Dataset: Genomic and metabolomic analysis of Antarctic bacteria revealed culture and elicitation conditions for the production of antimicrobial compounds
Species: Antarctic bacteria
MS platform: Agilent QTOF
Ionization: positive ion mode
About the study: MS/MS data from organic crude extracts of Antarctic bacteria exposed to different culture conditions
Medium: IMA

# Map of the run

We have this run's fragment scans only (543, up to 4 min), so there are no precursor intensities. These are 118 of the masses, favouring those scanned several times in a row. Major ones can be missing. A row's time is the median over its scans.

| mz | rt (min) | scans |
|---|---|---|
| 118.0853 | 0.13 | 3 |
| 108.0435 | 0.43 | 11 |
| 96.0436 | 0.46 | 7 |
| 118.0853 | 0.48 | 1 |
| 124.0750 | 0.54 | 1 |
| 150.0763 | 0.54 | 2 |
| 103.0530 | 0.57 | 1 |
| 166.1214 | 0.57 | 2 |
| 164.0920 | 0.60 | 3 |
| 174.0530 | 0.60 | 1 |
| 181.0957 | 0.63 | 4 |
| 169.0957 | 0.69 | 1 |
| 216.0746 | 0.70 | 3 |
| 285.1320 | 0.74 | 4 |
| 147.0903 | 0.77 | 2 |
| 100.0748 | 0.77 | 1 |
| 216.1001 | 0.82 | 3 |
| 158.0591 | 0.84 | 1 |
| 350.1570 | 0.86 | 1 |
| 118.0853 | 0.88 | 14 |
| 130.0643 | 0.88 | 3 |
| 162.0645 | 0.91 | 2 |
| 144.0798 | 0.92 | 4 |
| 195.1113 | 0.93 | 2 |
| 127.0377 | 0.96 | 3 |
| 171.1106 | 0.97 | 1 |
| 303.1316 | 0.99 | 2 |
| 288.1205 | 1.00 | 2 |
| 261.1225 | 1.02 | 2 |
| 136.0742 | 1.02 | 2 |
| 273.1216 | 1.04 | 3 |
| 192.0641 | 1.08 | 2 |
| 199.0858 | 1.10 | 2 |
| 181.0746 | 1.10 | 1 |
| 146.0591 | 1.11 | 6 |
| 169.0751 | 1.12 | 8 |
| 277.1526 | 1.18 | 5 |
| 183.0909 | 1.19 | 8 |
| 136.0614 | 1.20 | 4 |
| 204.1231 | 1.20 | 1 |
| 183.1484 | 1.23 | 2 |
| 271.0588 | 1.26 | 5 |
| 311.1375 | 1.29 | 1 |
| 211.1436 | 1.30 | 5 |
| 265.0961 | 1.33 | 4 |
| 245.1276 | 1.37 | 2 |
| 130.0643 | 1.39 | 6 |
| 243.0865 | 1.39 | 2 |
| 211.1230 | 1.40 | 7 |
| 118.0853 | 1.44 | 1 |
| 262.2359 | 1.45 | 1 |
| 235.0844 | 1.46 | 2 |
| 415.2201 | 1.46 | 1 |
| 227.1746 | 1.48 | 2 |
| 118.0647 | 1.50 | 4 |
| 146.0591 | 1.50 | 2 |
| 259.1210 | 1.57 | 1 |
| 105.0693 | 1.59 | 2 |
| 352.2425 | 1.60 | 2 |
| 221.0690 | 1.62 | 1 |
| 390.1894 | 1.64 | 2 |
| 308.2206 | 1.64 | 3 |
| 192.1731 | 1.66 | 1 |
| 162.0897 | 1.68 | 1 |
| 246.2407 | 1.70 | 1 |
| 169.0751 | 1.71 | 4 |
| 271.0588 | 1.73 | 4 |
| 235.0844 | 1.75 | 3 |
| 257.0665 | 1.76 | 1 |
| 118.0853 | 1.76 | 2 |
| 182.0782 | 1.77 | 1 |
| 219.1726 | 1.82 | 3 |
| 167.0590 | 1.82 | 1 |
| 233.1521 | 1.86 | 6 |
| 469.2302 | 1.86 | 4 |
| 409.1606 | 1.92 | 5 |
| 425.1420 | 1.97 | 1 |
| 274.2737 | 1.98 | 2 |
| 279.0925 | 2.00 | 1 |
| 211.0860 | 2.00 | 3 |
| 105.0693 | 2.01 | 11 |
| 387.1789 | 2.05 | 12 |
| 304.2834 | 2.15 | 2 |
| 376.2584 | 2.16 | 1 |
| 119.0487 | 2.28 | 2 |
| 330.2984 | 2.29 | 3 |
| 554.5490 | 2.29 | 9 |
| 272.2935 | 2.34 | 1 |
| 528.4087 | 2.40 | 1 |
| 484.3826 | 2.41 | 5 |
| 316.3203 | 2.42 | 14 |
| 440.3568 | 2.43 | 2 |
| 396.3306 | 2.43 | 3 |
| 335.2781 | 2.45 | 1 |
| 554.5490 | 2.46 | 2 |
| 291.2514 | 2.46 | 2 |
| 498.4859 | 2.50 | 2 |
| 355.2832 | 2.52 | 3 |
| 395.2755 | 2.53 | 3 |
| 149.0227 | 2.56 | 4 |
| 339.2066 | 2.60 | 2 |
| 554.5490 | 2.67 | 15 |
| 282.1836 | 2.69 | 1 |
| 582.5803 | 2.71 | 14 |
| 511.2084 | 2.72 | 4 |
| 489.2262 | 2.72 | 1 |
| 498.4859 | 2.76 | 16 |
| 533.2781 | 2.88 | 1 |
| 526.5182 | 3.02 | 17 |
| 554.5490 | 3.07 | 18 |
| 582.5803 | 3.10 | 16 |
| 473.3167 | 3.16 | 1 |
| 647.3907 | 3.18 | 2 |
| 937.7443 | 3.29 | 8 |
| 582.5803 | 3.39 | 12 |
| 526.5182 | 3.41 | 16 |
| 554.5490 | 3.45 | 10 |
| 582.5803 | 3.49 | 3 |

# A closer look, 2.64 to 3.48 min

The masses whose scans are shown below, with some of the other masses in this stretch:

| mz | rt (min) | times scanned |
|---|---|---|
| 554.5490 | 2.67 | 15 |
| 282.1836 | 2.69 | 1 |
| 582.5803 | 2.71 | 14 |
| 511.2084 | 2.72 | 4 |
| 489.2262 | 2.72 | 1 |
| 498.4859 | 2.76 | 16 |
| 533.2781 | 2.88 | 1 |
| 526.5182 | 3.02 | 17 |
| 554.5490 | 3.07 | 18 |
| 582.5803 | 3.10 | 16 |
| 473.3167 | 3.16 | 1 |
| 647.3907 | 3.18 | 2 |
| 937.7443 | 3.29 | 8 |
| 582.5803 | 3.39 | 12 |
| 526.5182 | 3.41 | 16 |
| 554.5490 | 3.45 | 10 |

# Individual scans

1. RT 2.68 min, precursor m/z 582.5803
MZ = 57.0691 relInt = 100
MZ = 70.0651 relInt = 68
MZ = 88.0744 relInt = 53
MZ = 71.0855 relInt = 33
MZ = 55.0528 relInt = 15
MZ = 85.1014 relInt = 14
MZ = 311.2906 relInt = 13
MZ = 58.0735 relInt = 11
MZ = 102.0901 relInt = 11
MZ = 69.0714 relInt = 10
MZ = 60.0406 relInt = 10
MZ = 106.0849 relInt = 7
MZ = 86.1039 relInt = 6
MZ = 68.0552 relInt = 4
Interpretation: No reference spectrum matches. Ranked ion formulas (unconfirmed): C37H76NO3+, score 0.80. The first would be C37H75NO3 as [M+H]+. Assuming C37H76NO3+: assigned product ions: 311.2906 C20H39O2+, 106.0849 C4H12NO2+, 102.0901 C5H12NO+, 88.0744 C4H10NO+, 85.1014 C6H13+, 71.0855 C5H11+, 70.0651 C4H8N+, 57.0691 C4H9+, 55.0528 C4H7+.

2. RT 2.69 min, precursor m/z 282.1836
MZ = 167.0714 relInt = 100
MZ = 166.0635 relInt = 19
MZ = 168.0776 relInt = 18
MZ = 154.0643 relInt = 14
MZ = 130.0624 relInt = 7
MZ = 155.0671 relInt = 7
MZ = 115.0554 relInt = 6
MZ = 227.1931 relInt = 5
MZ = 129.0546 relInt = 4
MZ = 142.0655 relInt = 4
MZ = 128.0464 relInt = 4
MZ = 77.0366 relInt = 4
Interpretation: Best ion formula, uncertain: C19H24NO+. Confidence 0.77.
Peaks: 115.0554 = C9H7+ | 142.0655 = C10H8N+ | 154.0643 = C11H8N+ | 166.0635 = C12H8N+

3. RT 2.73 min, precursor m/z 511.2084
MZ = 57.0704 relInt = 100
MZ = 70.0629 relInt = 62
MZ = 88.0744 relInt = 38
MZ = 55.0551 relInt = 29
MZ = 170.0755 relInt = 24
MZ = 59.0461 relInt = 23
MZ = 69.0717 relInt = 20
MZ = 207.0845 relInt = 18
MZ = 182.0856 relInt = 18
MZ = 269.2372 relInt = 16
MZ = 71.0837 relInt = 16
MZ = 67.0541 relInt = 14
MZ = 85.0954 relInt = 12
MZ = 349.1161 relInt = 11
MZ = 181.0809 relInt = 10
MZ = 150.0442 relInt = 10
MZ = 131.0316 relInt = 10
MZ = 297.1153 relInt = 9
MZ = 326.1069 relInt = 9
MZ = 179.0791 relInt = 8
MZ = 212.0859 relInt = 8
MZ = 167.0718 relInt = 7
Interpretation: Best ion formula, uncertain: C27H32ClN4O4+. Confidence 0.59.
Peaks: 55.0551 = C4H7+ | 57.0704 = C4H9+ | 67.0541 = C5H7+ | 71.0837 = C5H11+ | 88.0744 = C4H10NO+ | 179.0791 = C9H11N2O2+ | 297.1153 = C18H18ClN2+ | 326.1069 = C18H17ClN3O+

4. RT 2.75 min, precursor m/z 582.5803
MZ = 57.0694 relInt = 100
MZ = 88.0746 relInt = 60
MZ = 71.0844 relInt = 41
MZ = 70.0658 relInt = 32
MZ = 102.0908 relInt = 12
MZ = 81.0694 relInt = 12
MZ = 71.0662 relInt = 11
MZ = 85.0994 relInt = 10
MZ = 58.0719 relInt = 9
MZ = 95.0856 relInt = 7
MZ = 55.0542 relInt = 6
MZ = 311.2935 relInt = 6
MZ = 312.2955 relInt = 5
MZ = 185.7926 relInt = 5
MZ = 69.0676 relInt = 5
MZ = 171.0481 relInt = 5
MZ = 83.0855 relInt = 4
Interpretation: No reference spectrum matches. Ranked ion formulas (unconfirmed): C37H76NO3+, score 0.79. The first would be C37H75NO3 as [M+H]+. Assuming C37H76NO3+: fragments: 311.2935 C20H39O2+, 102.0908 C5H12NO+, 95.0856 C7H11+, 88.0746 C4H10NO+, 85.0994 C6H13+, 83.0855 C6H11+, 81.0694 C6H9+, 71.0844 C5H11+, 70.0658 C4H8N+, 57.0694 C4H9+, 55.0542 C4H7+.

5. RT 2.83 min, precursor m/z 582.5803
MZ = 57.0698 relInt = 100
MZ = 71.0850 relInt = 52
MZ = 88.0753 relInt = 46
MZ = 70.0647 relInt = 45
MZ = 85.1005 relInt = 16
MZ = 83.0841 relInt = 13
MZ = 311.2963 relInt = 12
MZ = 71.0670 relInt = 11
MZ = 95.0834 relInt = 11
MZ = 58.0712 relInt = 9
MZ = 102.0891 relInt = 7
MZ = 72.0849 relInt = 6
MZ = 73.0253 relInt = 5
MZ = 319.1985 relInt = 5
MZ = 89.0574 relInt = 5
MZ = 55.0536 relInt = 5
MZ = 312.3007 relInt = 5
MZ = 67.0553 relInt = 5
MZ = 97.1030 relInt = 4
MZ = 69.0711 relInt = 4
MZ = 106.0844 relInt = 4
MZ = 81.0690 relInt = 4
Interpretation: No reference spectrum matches. Ranked ion formulas (unconfirmed): C37H76NO3+, score 0.70. The first would be C37H75NO3 as [M+H]+. Assuming C37H76NO3+: peaks explained: 311.2963 C20H39O2+, 106.0844 C4H12NO2+, 88.0753 C4H10NO+, 85.1005 C6H13+, 83.0841 C6H11+, 81.0690 C6H9+, 71.0850 C5H11+, 70.0647 C4H8N+, 69.0711 C5H9+, 67.0553 C5H7+, 57.0698 C4H9+, 55.0536 C4H7+.

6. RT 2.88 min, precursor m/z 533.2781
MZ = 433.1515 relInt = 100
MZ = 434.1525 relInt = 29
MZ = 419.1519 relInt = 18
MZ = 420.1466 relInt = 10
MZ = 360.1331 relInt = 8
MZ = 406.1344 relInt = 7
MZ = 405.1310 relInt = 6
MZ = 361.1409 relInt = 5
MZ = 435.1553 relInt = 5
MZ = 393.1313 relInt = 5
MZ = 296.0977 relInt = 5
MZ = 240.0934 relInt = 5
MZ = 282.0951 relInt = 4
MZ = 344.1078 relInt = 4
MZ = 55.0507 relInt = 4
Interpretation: Tentatively 2-Anilino-3-methyl-6-(dibutylamino)fluoran, CCCCN(CCCC)c1ccc2c(c1)Oc1cc(C)c(Nc3ccccc3)cc1C21OC(=O)c2ccccc21 (C35H36N2O3, [M+H]+). Confidence 0.59. Class: Benzopyrans.
Peaks: 344.1078 = C25H14NO+ | 433.1515 = C28H21N2O3+
Possible structures for C35H36N2O3 [M+H]+ (probability): 2-Anilino-3-methyl-6-(dibutylamino)fluoran, CCCCN(CCCC)c1ccc2c(c1)Oc1cc(C)c(Nc3ccccc3)cc1C21OC(=O)c2ccccc21: 59% | not listed: 41%

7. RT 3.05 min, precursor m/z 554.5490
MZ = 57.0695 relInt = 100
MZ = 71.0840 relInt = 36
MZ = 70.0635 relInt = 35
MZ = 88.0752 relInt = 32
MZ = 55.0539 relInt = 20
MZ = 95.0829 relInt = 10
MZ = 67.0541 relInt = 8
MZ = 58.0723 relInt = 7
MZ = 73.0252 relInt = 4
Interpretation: Best ion formula, uncertain: C35H72NO3+. Confidence 0.88.
Peaks: 55.0539 = C4H7+ | 57.0695 = C4H9+ | 67.0541 = C5H7+ | 71.0840 = C5H11+

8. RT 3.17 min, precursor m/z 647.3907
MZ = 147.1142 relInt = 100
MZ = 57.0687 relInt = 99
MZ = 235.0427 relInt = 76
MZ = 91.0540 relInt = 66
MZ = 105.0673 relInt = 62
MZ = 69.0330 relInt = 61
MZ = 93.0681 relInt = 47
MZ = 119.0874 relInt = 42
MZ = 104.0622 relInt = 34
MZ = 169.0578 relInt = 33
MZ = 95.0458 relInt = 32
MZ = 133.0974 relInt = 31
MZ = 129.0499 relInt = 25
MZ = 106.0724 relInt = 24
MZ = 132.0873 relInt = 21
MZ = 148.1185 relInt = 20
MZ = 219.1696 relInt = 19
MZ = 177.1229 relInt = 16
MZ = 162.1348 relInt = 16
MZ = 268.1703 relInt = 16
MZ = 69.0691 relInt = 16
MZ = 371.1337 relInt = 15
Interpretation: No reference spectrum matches. No formula scored well. Fragments with one fitting formula: 91.0540 C7H7+, 69.0691 C5H9+, 57.0687 C4H9+. Commonly read as 91.0540 (benzyl or tropylium), though other structures fit.

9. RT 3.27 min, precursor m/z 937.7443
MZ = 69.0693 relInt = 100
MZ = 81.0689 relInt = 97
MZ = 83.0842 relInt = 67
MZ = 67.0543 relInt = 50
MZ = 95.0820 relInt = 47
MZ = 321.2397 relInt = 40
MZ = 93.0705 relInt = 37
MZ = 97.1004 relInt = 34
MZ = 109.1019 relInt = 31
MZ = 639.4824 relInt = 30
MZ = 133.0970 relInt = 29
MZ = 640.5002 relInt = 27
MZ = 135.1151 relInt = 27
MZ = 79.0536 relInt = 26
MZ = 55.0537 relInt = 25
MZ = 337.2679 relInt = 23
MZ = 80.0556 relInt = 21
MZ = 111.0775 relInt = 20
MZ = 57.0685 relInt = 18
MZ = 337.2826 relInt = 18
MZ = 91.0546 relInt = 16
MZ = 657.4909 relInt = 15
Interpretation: Best ion formula, uncertain: C57H102NaO8+. Confidence 0.59.
Peaks: 55.0537 = C4H7+ | 57.0685 = C4H9+ | 67.0543 = C5H7+ | 69.0693 = C5H9+ | 79.0536 = C6H7+ | 81.0689 = C6H9+ | 83.0842 = C6H11+ | 91.0546 = C7H7+ | 93.0705 = C7H9+ | 97.1004 = C7H13+ | 109.1019 = C8H13+ | 111.0775 = C5H12NaO+ | 337.2679 = C19H38NaO3+

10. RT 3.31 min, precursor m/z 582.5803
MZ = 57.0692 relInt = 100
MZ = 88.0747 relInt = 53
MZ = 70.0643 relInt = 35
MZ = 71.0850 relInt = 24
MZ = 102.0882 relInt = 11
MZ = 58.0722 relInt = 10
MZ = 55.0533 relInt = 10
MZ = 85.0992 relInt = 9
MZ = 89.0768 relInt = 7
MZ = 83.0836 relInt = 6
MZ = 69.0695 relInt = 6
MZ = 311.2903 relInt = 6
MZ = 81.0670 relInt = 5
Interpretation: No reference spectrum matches. Ranked ion formulas (unconfirmed): C37H76NO3+, score 0.67. The first would be C37H75NO3 as [M+H]+. Assuming C37H76NO3+: assigned product ions: 311.2903 C20H39O2+, 88.0747 C4H10NO+, 71.0850 C5H11+, 70.0643 C4H8N+, 69.0695 C5H9+, 57.0692 C4H9+, 55.0533 C4H7+.

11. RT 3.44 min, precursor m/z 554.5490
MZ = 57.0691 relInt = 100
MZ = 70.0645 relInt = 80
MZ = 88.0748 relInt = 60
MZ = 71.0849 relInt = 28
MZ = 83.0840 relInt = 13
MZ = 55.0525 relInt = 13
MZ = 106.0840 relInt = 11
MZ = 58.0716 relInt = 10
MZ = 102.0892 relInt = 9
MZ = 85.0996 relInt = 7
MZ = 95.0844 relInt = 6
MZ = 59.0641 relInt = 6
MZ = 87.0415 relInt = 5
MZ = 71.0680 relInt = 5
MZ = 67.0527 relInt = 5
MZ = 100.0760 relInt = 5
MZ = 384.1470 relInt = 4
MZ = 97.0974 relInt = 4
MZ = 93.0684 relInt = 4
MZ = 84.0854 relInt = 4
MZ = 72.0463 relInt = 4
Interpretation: Best ion formula, uncertain: C35H72NO3+. Confidence 0.88.
Peaks: 55.0525 = C4H7+ | 57.0691 = C4H9+ | 67.0527 = C5H7+ | 71.0849 = C5H11+ | 83.0840 = C6H11+ | 85.0996 = C6H13+ | 93.0684 = C7H9+ | 95.0844 = C7H11+

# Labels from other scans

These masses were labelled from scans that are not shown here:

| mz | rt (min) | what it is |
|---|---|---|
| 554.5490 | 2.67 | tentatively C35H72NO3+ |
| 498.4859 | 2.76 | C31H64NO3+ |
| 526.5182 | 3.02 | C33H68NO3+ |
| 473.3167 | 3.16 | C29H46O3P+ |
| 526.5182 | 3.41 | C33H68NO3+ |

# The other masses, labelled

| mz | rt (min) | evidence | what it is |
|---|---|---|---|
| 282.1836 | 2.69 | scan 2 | tentatively C19H24NO+ |
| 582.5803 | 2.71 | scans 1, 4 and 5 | unknown |
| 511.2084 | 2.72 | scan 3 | tentatively C27H32ClN4O4+ |
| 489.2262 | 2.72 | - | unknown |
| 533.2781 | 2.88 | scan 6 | tentatively 2-Anilino-3-methyl-6-(dibutylamino)fluoran, C35H36N2O3 [M+H]+, usually a lab contaminant |
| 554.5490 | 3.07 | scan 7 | tentatively C35H72NO3+ |
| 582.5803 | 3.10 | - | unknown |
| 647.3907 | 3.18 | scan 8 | unknown |
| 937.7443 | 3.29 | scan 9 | tentatively C57H102NaO8+ |
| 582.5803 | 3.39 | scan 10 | unknown |
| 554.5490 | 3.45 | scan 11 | tentatively C35H72NO3+ |